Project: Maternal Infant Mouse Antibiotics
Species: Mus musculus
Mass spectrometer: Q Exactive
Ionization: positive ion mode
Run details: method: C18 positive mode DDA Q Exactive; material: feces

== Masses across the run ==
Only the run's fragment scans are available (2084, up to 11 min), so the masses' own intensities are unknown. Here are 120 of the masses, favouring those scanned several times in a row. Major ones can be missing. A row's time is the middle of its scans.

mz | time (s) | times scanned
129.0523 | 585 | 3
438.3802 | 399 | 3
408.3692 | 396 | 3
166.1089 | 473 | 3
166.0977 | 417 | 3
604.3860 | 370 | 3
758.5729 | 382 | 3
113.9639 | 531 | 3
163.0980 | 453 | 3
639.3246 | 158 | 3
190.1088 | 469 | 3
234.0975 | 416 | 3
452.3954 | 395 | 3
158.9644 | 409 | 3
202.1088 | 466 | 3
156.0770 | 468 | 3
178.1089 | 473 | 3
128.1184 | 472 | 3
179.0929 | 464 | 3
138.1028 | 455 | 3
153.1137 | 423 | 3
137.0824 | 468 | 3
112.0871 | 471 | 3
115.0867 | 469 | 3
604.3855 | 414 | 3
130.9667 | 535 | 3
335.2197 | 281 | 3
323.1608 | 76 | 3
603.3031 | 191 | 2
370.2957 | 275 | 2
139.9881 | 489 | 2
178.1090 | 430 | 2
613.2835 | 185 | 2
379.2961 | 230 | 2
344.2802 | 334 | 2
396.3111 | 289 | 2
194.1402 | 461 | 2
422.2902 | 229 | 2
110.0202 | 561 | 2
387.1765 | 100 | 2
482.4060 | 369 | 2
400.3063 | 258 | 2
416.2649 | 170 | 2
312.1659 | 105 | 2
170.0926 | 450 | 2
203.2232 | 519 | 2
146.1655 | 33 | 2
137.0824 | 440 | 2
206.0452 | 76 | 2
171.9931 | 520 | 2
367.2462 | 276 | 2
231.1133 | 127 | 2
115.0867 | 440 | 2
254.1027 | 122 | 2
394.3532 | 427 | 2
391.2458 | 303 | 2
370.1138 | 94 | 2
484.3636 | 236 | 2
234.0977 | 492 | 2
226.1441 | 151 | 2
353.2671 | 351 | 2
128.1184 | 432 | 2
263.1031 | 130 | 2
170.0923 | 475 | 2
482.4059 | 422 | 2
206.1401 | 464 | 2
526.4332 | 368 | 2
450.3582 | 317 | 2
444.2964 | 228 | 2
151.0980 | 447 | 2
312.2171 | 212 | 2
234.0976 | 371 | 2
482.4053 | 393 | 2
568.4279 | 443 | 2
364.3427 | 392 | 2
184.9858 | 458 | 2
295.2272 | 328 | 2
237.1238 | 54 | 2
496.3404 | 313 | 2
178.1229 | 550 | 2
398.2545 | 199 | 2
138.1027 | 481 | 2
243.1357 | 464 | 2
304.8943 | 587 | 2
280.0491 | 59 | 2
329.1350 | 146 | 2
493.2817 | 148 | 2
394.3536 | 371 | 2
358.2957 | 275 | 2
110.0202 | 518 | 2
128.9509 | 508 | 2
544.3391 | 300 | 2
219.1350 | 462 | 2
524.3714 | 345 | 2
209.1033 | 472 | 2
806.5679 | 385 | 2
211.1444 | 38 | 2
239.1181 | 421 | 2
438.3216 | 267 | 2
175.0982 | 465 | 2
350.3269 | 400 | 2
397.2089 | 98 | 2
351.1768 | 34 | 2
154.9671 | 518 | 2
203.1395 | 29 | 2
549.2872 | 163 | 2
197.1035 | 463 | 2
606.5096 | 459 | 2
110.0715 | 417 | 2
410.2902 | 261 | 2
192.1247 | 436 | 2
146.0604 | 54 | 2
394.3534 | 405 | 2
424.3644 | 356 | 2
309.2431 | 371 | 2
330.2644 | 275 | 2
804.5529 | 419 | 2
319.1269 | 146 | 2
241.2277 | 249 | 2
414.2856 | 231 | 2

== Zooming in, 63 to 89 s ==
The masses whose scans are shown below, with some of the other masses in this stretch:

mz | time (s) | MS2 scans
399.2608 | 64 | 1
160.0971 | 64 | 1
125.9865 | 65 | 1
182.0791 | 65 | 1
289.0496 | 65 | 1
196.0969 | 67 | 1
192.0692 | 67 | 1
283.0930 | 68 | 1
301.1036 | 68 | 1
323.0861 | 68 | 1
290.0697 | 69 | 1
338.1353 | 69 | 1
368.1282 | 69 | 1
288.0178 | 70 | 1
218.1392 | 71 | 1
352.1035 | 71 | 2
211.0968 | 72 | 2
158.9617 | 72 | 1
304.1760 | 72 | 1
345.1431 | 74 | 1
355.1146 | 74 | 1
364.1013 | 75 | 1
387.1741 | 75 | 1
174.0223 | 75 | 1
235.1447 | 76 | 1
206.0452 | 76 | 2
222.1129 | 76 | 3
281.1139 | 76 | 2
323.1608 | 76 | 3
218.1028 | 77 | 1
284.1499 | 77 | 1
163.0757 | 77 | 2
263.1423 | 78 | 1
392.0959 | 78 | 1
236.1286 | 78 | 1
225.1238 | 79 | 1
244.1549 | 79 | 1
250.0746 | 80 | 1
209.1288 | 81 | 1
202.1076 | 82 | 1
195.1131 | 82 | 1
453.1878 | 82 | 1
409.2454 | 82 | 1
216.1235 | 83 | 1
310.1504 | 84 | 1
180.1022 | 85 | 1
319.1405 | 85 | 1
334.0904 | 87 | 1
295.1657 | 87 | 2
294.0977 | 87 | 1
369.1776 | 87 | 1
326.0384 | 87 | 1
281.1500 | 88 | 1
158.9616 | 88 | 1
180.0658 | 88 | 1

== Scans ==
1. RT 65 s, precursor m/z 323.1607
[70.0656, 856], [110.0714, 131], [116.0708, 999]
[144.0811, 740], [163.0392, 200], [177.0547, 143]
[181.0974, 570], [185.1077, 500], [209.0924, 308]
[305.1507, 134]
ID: Tentative composition C16H23N2O5+.
Fragment ions:
- m/z 70.0656 C4H8N+
- m/z 116.0708 C5H10NO2+
- m/z 144.0811 C10H10N+
- m/z 163.0392 C9H7O3+
- m/z 177.0547 C10H9O3+
- m/z 181.0974 C9H13N2O2+
- m/z 185.1077 C12H13N2+
- m/z 209.0924 C10H13N2O3+
- m/z 305.1507 C16H21N2O4+ (H2O lost)

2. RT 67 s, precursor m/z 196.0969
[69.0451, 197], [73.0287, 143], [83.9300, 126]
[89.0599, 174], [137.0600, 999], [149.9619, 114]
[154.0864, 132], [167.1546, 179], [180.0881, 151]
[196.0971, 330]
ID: Tentatively N-Acetyldopamine, CC(=O)NCCc1ccc(O)c(O)c1 (C10H13NO3, [M+H]+). Likely class: Phenols.
Candidates for C10H13NO3 [M+H]+, with the chance of each:
- N-Acetyldopamine, CC(=O)NCCc1ccc(O)c(O)c1, p=0.56
- not listed, p=0.44
Fragment ions:
- m/z 73.0287 C3H5O2+
- m/z 89.0599 C4H9O2+
- m/z 137.0600 C8H9O2+ (C2H5NO lost)
- m/z 154.0864 C8H12NO2+ (C2H2O lost)
- m/z 196.0971 precursor

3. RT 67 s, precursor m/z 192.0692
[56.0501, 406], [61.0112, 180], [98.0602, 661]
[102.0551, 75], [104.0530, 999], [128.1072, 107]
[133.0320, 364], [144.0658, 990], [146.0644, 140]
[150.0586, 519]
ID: [M+H]+ of N-acetyl-dl-methionine (C7H13NO3S); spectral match. CSCCC(NC(C)=O)C(=O)O Ambiguous: CCCC(=O)NC(CS)C(=O)O fits too.
Fragment ions:
- m/z 56.0501 C3H6N+
- m/z 61.0112 C2H5S+
- m/z 98.0602 C5H8NO+ (C2H6O2S lost)
- m/z 102.0551 C4H8NO2+ (C3H6OS lost)
- m/z 104.0530 C4H10NS+ (C3H4O3 lost)
- m/z 133.0320 C5H9O2S+ (C2H5NO lost)
- m/z 144.0658 C6H10NO3+ (CH4S lost)
- m/z 146.0644 C6H12NOS+ (CH2O2 lost)
- m/z 150.0586 C5H12NO2S+ (C2H2O lost)

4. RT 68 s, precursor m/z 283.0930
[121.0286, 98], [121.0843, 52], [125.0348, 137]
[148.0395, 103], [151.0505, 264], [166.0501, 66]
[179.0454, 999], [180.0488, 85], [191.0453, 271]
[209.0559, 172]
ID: Likely formula C12H14N2O6 ([M+H]+, ion C12H15N2O6+).
Fragment ions:
- m/z 121.0286 C7H5O2+
- m/z 125.0348 C5H5N2O2+
- m/z 148.0395 C8H6NO2+
- m/z 151.0505 C7H7N2O2+
- m/z 166.0501 C8H8NO3+
- m/z 179.0454 C8H7N2O3+
- m/z 191.0453 C9H7N2O3+ (C3H8O3 lost)
- m/z 209.0559 C9H9N2O4+ (C3H6O2 lost)

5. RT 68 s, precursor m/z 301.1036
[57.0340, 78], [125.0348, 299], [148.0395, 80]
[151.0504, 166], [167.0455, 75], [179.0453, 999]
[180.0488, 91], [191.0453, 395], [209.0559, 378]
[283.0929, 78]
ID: Likely formula C12H16N2O7 ([M+H]+, ion C12H17N2O7+).
Fragment ions:
- m/z 57.0340 C3H5O+
- m/z 125.0348 C5H5N2O2+
- m/z 148.0395 C8H6NO2+
- m/z 151.0504 C7H7N2O2+
- m/z 167.0455 C7H7N2O3+
- m/z 179.0453 C8H7N2O3+
- m/z 191.0453 C9H7N2O3+
- m/z 209.0559 C9H9N2O4+ (C3H8O3 lost)
- m/z 283.0929 C12H15N2O6+ (H2O lost)

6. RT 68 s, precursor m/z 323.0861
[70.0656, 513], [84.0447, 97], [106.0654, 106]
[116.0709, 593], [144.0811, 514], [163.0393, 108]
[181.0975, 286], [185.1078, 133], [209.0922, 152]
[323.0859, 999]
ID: Comes out with scan 5, and together they fit one molecule, C12H16N2O7, as [M+H]+ there and [M+Na]+ here. The ion is then C12H16N2NaO7+.
Fragment ions:
- m/z 70.0656 C4H8N+
- m/z 84.0447 C4H6NO+
- m/z 106.0654 C7H8N+
- m/z 116.0709 C5H10NO2+
- m/z 144.0811 C10H10N+
- m/z 163.0393 C9H7O3+
- m/z 181.0975 C9H13N2O2+
- m/z 209.0922 C10H13N2O3+
- m/z 323.0859 precursor

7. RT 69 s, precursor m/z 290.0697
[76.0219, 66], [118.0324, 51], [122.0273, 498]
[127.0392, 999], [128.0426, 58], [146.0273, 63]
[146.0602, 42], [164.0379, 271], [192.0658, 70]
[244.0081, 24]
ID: Likely formula C11H15NO6S ([M+H]+, ion C11H16NO6S+). Likely class: Carboxylic acids and derivatives.
Candidates for C11H15NO6S [M+H]+, with the chance of each:
- CC(=O)NC(CSC1CC(=O)CC1C(=O)O)C(=O)O (in silico), p=0.12
- CC(=O)NC(CSCC1C(=O)CC1C(=O)O)C(=O)O, p=0.06
- CC(=O)NC(CSC(C=CC=O)CC(=O)O)C(=O)O (in silico), p=0.03
- not listed, p=0.79
Fragment ions:
- m/z 76.0219 C2H6NS+
- m/z 118.0324 C4H8NOS+
- m/z 122.0273 C3H8NO2S+
- m/z 127.0392 C6H7O3+
- m/z 146.0273 C5H8NO2S+
- m/z 146.0602 C9H8NO+
- m/z 164.0379 C5H10NO3S+
- m/z 192.0658 C10H10NO3+

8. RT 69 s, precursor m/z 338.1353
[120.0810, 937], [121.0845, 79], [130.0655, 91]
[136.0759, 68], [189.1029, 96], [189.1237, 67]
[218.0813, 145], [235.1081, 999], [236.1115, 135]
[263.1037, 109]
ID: Likely formula C15H19N3O6 ([M+H]+, ion C15H20N3O6+).
Candidates for C15H19N3O6 [M+H]+, with the chance of each:
- Asp-Phe-Gly, NC(CC(=O)O)C(=O)NC(Cc1ccccc1)C(=O)NCC(=O)O, p=0.47
- NC(CC(=O)NC(Cc1ccccc1)C(=O)NCC(=O)O)C(=O)O (in silico), p=0.03
- not listed, p=0.50
Fragment ions:
- m/z 120.0810 C8H10N+
- m/z 130.0655 C9H8N+
- m/z 136.0759 C8H10NO+
- m/z 189.1029 C11H13N2O+
- m/z 218.0813 C12H12NO3+
- m/z 235.1081 C12H15N2O3+
- m/z 263.1037 C13H15N2O4+ (C2H5NO2 lost)

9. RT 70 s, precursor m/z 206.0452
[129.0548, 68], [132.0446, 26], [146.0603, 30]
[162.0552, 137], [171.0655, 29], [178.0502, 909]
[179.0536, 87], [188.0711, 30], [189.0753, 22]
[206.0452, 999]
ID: Likely formula C10H7NO4 ([M+H]+, ion C10H8NO4+). Likely class: Quinolines and derivatives.
Candidates for C10H7NO4 [M+H]+, with the chance of each:
- xanthurenic acid, O=C(O)c1cc(O)c2cccc(O)c2n1, p=0.21
- 6-hydroxykynurenic acid, O=C(O)c1cc(=O)c2cc(O)ccc2[nH]1, p=0.04
- not listed, p=0.75
Fragment ions:
- m/z 162.0552 C9H8NO2+ (CO2 lost)
- m/z 178.0502 C9H8NO3+ (CO lost)
- m/z 206.0452 precursor

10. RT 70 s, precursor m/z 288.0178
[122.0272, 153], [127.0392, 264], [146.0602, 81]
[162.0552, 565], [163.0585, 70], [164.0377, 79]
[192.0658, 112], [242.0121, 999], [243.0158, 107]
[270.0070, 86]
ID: Likely formula C10H9NO7S ([M+H]+, ion C10H10NO7S+).
Candidates for C10H9NO7S [M+H]+, with the chance of each:
- O=C(O)CC1C(=O)Nc2ccc(OS(=O)(=O)O)cc21 (in silico), p=0.11
- not listed, p=0.89
Fragment ions:
- m/z 127.0392 C6H7O3+
- m/z 146.0602 C9H8NO+
- m/z 162.0552 C9H8NO2+
- m/z 192.0658 C10H10NO3+ (O4S lost)
- m/z 242.0121 C9H8NO5S+ (CH2O2 lost)
- m/z 270.0070 C10H8NO6S+ (H2O lost)

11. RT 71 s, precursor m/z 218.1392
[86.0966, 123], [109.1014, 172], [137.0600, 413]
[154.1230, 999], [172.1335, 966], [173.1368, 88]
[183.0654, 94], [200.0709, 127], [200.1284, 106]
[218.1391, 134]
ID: The ion is C10H20NO4+. Likely class: Carboxylic acids and derivatives.
Fragment ions:
- m/z 86.0966 C5H12N+
- m/z 109.1014 C8H13+
- m/z 137.0600 C8H9O2+
- m/z 154.1230 C9H16NO+ (CH2O2 + H2O lost)
- m/z 172.1335 C9H18NO2+ (CH2O2 lost)
- m/z 200.1284 C10H18NO3+ (H2O lost)
- m/z 218.1391 precursor

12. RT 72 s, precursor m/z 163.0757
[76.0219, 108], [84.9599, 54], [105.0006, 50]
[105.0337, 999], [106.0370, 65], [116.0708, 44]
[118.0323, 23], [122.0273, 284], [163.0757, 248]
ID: Likely formula C10H10O2 ([M+H]+, ion C10H11O2+).
Candidates, with the chance of each:
- Allyl benzoate, C=CCOC(=O)c1ccccc1 as [M+H]+, p=0.21
- CC(C)C(=O)c1ccc(O)c(O)c1 as [M+H-H2O]+, p=0.12
- Benzoylacetone, CC(=O)CC(=O)c1ccccc1 as [M+H]+, p=0.07
- not listed, p=0.60
Fragment ions:
- m/z 105.0337 C7H5O+ (C3H6O lost)
- m/z 163.0757 precursor

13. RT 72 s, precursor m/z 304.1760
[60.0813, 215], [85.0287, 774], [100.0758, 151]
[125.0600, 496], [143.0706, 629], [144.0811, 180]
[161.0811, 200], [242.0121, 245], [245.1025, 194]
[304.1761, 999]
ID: Lipid: CAR 7:1;O2 (C14H25NO6, [M+H]+).
Fragment ions:
- m/z 60.0813 C3H10N+
- m/z 85.0287 C4H5O2+
- m/z 100.0758 C5H10NO+
- m/z 125.0600 C7H9O2+
- m/z 143.0706 C7H11O3+
- m/z 144.0811 C10H10N+
- m/z 161.0811 C7H13O4+
- m/z 245.1025 C11H17O6+ (C3H9N lost)
- m/z 304.1761 precursor

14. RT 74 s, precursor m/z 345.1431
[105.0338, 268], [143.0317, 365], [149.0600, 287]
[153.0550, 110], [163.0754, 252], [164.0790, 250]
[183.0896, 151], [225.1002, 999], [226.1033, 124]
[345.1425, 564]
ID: Likely formula C16H22N2O5 ([M+Na]+, ion C16H22N2NaO5+). This ion alone may not settle the call.
Fragment ions:
- m/z 105.0338 C7H5O+
- m/z 143.0317 C4H8NaO4+
- m/z 149.0600 C9H9O2+
- m/z 153.0550 C8H9O3+
- m/z 163.0754 C10H11O2+
- m/z 183.0896 C10H12N2Na+
- m/z 225.1002 C12H14N2NaO+
- m/z 345.1425 precursor

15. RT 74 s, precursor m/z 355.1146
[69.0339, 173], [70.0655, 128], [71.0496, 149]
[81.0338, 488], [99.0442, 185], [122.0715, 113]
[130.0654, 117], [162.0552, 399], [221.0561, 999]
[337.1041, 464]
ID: Formula candidates: C15H19N2O8+ 0.54. The first would be C15H18N2O8 as [M+H]+. Under C15H19N2O8+: assigned ions: 337.1041 C15H17N2O7+, 221.0561 C10H9N2O4+, 162.0552 C9H8NO2+, 130.0654 C9H8N+, 99.0442 C5H7O2+, 81.0338 C5H5O+, 71.0496 C4H7O+, 70.0655 C4H8N+, 69.0339 C4H5O+. Precursor loses H2O to 337.1041.

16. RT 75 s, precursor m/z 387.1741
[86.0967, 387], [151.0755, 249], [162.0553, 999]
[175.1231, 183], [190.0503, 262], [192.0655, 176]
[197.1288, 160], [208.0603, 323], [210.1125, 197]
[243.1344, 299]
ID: Low-mass fragments fit 151.0755 C9H11O2+, 86.0967 C5H12N+.

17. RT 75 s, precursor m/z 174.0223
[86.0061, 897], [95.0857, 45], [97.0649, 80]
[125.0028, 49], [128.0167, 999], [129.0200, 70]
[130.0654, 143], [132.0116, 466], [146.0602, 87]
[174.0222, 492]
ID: The ion is C6H8NO3S+. This scan alone may not settle the call.
Candidates for C6H7NO3S [M+H]+, with the chance of each:
- CC(=O)C1=NC(C(=O)O)CS1 (in silico), p=0.14
- 7-oxo-4-thia-1-azabicyclo[3.2.0]heptane-2-carboxylic acid, O=C(O)C1CSC2CC(=O)N21, p=0.10
- 7-oxo-4-thia-1-azabicyclo[3.2.0]heptane-3-carboxylic acid, O=C(O)C1CN2C(=O)CC2S1, p=0.04
- not listed, p=0.72
Fragment ions:
- m/z 86.0061 C3H4NS+ (C3H4O3 lost)
- m/z 128.0167 C5H6NOS+ (CH2O2 lost)
- m/z 132.0116 C4H6NO2S+ (C2H2O lost)
- m/z 174.0222 precursor

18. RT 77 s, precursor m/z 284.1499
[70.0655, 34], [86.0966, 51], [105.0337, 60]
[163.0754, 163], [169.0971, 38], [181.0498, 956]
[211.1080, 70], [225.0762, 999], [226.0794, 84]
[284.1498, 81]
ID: Likely formula C14H22NO5 ([M]+, ion C14H22NO5+). Likely class: Benzene and substituted derivatives.
Candidates for C14H22NO5 [M]+, with the chance of each:
- COc1cc(C(=O)OCC[N+](C)(C)C)cc(OC)c1O (in silico), p=0.15
- not listed, p=0.85
Fragment ions:
- m/z 86.0966 C5H12N+
- m/z 105.0337 C7H5O+
- m/z 163.0754 C10H11O2+
- m/z 181.0498 C9H9O4+
- m/z 225.0762 C11H13O5+ (C3H9N lost)
- m/z 284.1498 precursor

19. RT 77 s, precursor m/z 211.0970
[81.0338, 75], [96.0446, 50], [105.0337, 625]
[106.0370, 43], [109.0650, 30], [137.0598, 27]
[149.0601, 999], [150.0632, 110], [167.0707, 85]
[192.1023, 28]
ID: Likely formula C11H14O4 ([M+H]+, ion C11H15O4+). Likely class: Benzene and substituted derivatives.
Candidates for C11H14O4 [M+H]+, with the chance of each:
- 2-(2-Hydroxyethoxy)ethyl benzoate, O=C(OCCOCCO)c1ccccc1, p=0.56
- not listed, p=0.44
Fragment ions:
- m/z 81.0338 C5H5O+
- m/z 105.0337 C7H5O+
- m/z 149.0601 C9H9O2+ (C2H6O2 lost)
- m/z 167.0707 C9H11O3+ (C2H4O lost)

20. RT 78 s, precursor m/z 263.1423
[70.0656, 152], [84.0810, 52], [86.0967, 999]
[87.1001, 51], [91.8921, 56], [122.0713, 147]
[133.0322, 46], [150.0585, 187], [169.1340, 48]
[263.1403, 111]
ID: Likely Leu-met, CSCCC(NC(=O)C(N)CC(C)C)C(=O)O or a close isomer (C11H22N2O3S, [M+H]+). Likely class: Carboxylic acids and derivatives.
Candidates for C11H22N2O3S [M+H]+, with the chance of each:
- Leu-met, CSCCC(NC(=O)C(N)CC(C)C)C(=O)O, p=0.42
- H-Ile-Met-OH, CCC(C)C(N)C(=O)NC(CCSC)C(=O)O, p=0.08
- not listed, p=0.50
Fragment ions:
- m/z 70.0656 C4H8N+
- m/z 84.0810 C5H10N+
- m/z 86.0967 C5H12N+
- m/z 133.0322 C5H9O2S+
- m/z 150.0585 C5H12NO2S+
- m/z 169.1340 C9H17N2O+ (C2H6O2S lost)
- m/z 263.1403 precursor

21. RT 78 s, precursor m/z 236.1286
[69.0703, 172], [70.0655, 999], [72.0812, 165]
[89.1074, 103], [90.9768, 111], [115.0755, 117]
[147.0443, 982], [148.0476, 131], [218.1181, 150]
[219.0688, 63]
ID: Likely formula C13H17NO3 ([M+H]+, ion C13H18NO3+).
Fragment ions:
- m/z 69.0703 C5H9+
- m/z 70.0655 C4H8N+
- m/z 72.0812 C4H10N+
- m/z 115.0755 C6H11O2+
- m/z 147.0443 C9H7O2+ (C4H11NO lost)
- m/z 218.1181 C13H16NO2+ (H2O lost)

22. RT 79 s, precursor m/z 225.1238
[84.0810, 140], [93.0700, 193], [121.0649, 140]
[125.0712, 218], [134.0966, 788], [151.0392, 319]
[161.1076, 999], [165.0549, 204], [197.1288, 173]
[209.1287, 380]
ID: The ion is C11H17N2O3+.
Fragment ions:
- m/z 84.0810 C5H10N+
- m/z 93.0700 C7H9+
- m/z 121.0649 C8H9O+
- m/z 125.0712 C6H9N2O+
- m/z 134.0966 C9H12N+ (C2H5NO3 lost)
- m/z 151.0392 C8H7O3+ (C3H10N2 lost)
- m/z 161.1076 C10H13N2+ (CH2O2 + H2O lost)
- m/z 165.0549 C9H9O3+ (C2H8N2 lost)
- m/z 197.1288 C10H17N2O2+ (CO lost)

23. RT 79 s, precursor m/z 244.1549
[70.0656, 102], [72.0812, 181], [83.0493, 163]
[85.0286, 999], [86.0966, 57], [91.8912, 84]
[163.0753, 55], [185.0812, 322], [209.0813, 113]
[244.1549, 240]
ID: [M+H]+ of CAR 5:1, C12H21NO4 (rule-based lipid annotation).
Fragment ions:
- m/z 70.0656 C4H8N+
- m/z 72.0812 C4H10N+
- m/z 83.0493 C5H7O+
- m/z 85.0286 C4H5O2+
- m/z 86.0966 C5H12N+
- m/z 163.0753 C10H11O2+
- m/z 185.0812 C9H13O4+ (C3H9N lost)
- m/z 244.1549 precursor

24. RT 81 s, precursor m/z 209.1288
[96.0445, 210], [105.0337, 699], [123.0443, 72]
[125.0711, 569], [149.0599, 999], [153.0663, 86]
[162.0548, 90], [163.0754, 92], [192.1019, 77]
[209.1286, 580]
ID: The ion is C11H17N2O2+.
Fragment ions:
- m/z 96.0445 C5H6NO+
- m/z 105.0337 C7H5O+
- m/z 123.0443 C7H7O2+ (C4H10N2 lost)
- m/z 125.0711 C6H9N2O+ (C5H8O lost)
- m/z 149.0599 C9H9O2+ (C2H8N2 lost)
- m/z 153.0663 C7H9N2O2+ (C4H8 lost)
- m/z 163.0754 C10H11O2+ (CH6N2 lost)
- m/z 192.1019 C11H14NO2+ (NH3 lost)
- m/z 209.1286 precursor

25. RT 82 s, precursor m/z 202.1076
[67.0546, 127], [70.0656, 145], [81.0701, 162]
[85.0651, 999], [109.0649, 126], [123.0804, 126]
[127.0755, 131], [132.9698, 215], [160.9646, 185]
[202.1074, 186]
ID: The ion is C9H16NO4+. Likely class: Carboxylic acids and derivatives.
Fragment ions:
- m/z 67.0546 C5H7+
- m/z 70.0656 C4H8N+
- m/z 81.0701 C6H9+
- m/z 85.0651 C5H9O+
- m/z 109.0649 C7H9O+ (C2H7NO3 lost)
- m/z 123.0804 C8H11O+ (CH5NO3 lost)
- m/z 127.0755 C7H11O2+ (C2H5NO2 lost)
- m/z 202.1074 precursor

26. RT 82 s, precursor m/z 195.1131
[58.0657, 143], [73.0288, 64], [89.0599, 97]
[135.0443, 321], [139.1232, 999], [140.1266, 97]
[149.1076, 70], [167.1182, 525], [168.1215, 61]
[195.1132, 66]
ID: Tentatively O=C1C2CCCN2C(=O)C2CCCN12 or a related isomer (C10H14N2O2, [M+H]+).
Fragment ions:
- m/z 58.0657 C3H8N+
- m/z 73.0288 C3H5O2+
- m/z 135.0443 C8H7O2+ (C2H8N2 lost)
- m/z 139.1232 C8H15N2+ (C2O2 lost)
- m/z 149.1076 C9H13N2+ (CH2O2 lost)
- m/z 167.1182 C9H15N2O+ (CO lost)
- m/z 195.1132 precursor

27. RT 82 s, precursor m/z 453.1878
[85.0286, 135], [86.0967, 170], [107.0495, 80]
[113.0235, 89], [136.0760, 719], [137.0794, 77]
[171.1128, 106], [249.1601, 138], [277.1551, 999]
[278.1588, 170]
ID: Likely formula C21H28N2O9 ([M+H]+, ion C21H29N2O9+). Likely class: Organooxygen compounds.
Candidates for C21H28N2O9 [M+H]+, with the chance of each:
- CC(C)CC1NC(=O)C(Cc2ccc(OC3OC(C(=O)O)C(O)C(O)C3O)cc2)NC1=O (in silico), p=0.16
- CCC(C)C1NC(=O)C(Cc2ccc(OC3OC(C(=O)O)C(O)C(O)C3O)cc2)NC1=O (in silico), p=0.05
- not listed, p=0.79
Fragment ions:
- m/z 85.0286 C4H5O2+
- m/z 86.0967 C5H12N+
- m/z 107.0495 C7H7O+
- m/z 113.0235 C5H5O3+
- m/z 136.0760 C8H10NO+
- m/z 171.1128 C8H15N2O2+
- m/z 249.1601 C14H21N2O2+
- m/z 277.1551 C15H21N2O3+

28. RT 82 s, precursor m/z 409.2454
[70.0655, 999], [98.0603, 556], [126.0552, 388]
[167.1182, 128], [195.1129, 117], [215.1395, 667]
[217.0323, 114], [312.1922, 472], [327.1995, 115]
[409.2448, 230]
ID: Likely formula C20H32N4O5 ([M+H]+, ion C20H33N4O5+). Likely class: Polypeptides.
Candidates for C20H32N4O5 [M+H]+, with the chance of each:
- CC(C)C(NC(=O)C1CCCN1C(=O)C1CCCN1C(=O)C1CCCN1)C(=O)O (in silico), p=0.22
- not listed, p=0.78
Fragment ions:
- m/z 70.0655 C4H8N+
- m/z 98.0603 C5H8NO+
- m/z 126.0552 C6H8NO2+
- m/z 167.1182 C9H15N2O+
- m/z 195.1129 C10H15N2O2+
- m/z 215.1395 C10H19N2O3+
- m/z 312.1922 C15H26N3O4+ (C5H7NO lost)
- m/z 409.2448 precursor

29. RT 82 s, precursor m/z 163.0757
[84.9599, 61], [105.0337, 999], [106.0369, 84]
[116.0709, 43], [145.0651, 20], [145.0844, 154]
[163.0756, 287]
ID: The ion is C10H11O2+. Possibly formed in the source.
Fragment ions:
- m/z 105.0337 C7H5O+ (C3H6O lost)
- m/z 163.0756 precursor

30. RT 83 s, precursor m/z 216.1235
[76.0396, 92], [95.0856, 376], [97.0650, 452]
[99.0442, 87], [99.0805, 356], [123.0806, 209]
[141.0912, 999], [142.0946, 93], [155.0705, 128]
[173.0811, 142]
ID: The ion is C10H18NO4+. Likely class: Carboxylic acids and derivatives.
Fragment ions:
- m/z 76.0396 C2H6NO2+
- m/z 95.0856 C7H11+
- m/z 97.0650 C6H9O+
- m/z 99.0442 C5H7O2+
- m/z 99.0805 C6H11O+
- m/z 123.0806 C8H11O+ (C2H7NO3 lost)
- m/z 141.0912 C8H13O2+ (C2H5NO2 lost)
- m/z 155.0705 C8H11O3+ (C2H7NO lost)
- m/z 173.0811 C8H13O4+ (C2H5N lost)

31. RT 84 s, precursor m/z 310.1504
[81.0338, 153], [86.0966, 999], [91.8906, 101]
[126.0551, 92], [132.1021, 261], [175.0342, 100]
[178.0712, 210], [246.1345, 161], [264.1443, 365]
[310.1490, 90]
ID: Likely formula C12H23NO8 ([M+H]+, ion C12H24NO8+). Likely class: Carboxylic acids and derivatives.
Candidates for C12H23NO8 [M+H]+, with the chance of each:
- CCC(C)C(NC(=O)C(O)C(O)C(O)C(O)CO)C(=O)O (in silico), p=0.16
- CC(C)CC(NC(=O)C(O)C(O)C(O)C(O)CO)C(=O)O, p=0.12
- not listed, p=0.72
Fragment ions:
- m/z 81.0338 C5H5O+
- m/z 86.0966 C5H12N+
- m/z 126.0551 C6H8NO2+
- m/z 132.1021 C6H14NO2+
- m/z 178.0712 C6H12NO5+
- m/z 246.1345 C11H20NO5+ (CH2O2 + H2O lost)
- m/z 264.1443 C11H22NO6+ (CH2O2 lost)
- m/z 310.1490 precursor

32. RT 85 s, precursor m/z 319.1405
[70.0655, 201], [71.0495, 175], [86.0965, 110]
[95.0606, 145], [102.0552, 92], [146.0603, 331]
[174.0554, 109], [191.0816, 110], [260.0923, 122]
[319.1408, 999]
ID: The ion is C15H19N4O4+.
Fragment ions:
- m/z 70.0655 C4H8N+
- m/z 71.0495 C4H7O+
- m/z 86.0965 C5H12N+
- m/z 95.0606 C5H7N2+
- m/z 102.0552 C4H8NO2+
- m/z 146.0603 C9H8NO+
- m/z 174.0554 C10H8NO2+
- m/z 191.0816 C10H11N2O2+
- m/z 260.0923 C14H14NO4+ (CH5N3 lost)
- m/z 319.1408 precursor

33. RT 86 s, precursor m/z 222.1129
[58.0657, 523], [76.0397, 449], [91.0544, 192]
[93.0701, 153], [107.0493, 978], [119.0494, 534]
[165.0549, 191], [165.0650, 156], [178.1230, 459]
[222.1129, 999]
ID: The ion is C12H16NO3+.
Fragment ions:
- m/z 58.0657 C3H8N+
- m/z 76.0397 C2H6NO2+
- m/z 91.0544 C7H7+
- m/z 93.0701 C7H9+
- m/z 107.0493 C7H7O+
- m/z 119.0494 C8H7O+
- m/z 165.0549 C9H9O3+ (C3H7N lost)
- m/z 178.1230 C11H16NO+ (CO2 lost)
- m/z 222.1129 precursor

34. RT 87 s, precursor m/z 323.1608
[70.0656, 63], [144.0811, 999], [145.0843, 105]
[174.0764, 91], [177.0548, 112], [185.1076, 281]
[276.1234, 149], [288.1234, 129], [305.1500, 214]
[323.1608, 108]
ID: This mass peaks at the same time as that of scan 14, and together they fit one molecule, C16H22N2O5, as [M+Na]+ there and [M+H]+ here. So this ion is probably C16H23N2O5+.
Fragment ions:
- m/z 70.0656 C4H8N+
- m/z 144.0811 C10H10N+
- m/z 174.0764 C7H12NO4+
- m/z 177.0548 C10H9O3+
- m/z 185.1076 C12H13N2+
- m/z 276.1234 C15H18NO4+ (CH5NO lost)
- m/z 288.1234 C16H18NO4+ (H2O + NH3 lost)
- m/z 305.1500 C16H21N2O4+ (H2O lost)
- m/z 323.1608 precursor

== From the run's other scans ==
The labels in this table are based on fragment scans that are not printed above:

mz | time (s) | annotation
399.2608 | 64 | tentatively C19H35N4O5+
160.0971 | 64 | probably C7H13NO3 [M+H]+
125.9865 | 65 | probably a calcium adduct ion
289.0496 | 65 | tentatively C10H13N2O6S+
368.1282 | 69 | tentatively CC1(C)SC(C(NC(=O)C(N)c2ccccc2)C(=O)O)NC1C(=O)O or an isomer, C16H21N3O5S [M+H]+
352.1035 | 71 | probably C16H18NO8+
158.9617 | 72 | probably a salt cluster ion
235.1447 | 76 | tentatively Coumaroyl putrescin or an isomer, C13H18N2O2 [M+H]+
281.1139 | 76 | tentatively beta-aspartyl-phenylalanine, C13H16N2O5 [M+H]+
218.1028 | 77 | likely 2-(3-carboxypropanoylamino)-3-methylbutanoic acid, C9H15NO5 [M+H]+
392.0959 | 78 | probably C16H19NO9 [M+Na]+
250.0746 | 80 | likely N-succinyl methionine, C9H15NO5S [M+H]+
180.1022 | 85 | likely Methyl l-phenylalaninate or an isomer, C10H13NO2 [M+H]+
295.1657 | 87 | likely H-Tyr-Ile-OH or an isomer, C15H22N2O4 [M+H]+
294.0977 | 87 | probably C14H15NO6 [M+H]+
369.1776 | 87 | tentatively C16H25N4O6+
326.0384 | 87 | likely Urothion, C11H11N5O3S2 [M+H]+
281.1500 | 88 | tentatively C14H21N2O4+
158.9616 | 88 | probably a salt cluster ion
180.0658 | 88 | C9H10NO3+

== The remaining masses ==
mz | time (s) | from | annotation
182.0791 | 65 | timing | probably [M+Na]+ of the molecule that gives 160.0971 (C7H13NO3)
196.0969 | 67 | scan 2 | tentatively N-Acetyldopamine, C10H13NO3 [M+H]+
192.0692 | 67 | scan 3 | putatively N-acetyl-dl-methionine or an isomer, C7H13NO3S [M+H]+
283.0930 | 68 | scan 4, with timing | probably [M+H-H2O]+ of the molecule that gives 301.1036 (C12H16N2O7)
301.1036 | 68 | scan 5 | probably C12H16N2O7 [M+H]+
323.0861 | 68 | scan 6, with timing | probably [M+Na]+ of the molecule that gives 301.1036 (C12H16N2O7)
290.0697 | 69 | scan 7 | probably C11H15NO6S [M+H]+
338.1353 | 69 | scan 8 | probably C15H19N3O6 [M+H]+
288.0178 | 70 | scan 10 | probably C10H9NO7S [M+H]+
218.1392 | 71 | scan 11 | C10H20NO4+
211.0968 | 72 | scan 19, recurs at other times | probably C11H14O4 [M+H]+ (perhaps background, or a peak's tail)
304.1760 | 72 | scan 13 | CAR 7:1;O2, C14H25NO6 [M+H]+
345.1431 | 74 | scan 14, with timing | probably [M+Na]+ of the molecule that gives 323.1608 (C16H22N2O5)
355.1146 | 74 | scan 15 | unknown
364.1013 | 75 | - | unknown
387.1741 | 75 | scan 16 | unknown
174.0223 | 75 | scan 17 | probably C6H8NO3S+
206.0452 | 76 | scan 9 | probably C10H7NO4 [M+H]+
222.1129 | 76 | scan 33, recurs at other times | C12H16NO3+ (perhaps background, or a peak's tail)
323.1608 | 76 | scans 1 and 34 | probably C16H22N2O5 [M+H]+
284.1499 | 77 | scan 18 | probably C14H22NO5 [M]+
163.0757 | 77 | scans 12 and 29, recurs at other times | probably C10H10O2 [M+H]+ (perhaps background, or a peak's tail)
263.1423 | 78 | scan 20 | likely Leu-met or an isomer, C11H22N2O3S [M+H]+
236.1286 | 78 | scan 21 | probably C13H17NO3 [M+H]+
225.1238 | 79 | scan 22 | C11H17N2O3+
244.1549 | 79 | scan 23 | CAR 5:1, C12H21NO4 [M+H]+
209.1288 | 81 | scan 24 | C11H17N2O2+
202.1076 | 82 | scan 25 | C9H16NO4+
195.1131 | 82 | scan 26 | tentatively O=C1C2CCCN2C(=O)C2CCCN12 or an isomer, C10H14N2O2 [M+H]+
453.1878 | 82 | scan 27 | probably C21H28N2O9 [M+H]+
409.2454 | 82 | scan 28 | probably C20H32N4O5 [M+H]+
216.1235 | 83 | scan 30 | C10H18NO4+
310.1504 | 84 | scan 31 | probably C12H23NO8 [M+H]+
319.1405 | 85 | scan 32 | C15H19N4O4+
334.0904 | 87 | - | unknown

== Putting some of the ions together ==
- At 64 s, 2 masses probably come from one molecule, C7H13NO3: 160.0971 [M+H]+ and 182.0791 [M+Na]+.
- At 68 s, 3 masses probably come from one molecule, C12H16N2O7: 301.1036 [M+H]+, 323.0861 [M+Na]+ and 283.0930 [M+H-H2O]+.
- At 76 s, 2 masses probably come from one molecule, C16H22N2O5: 323.1608 [M+H]+ and 345.1431 [M+Na]+.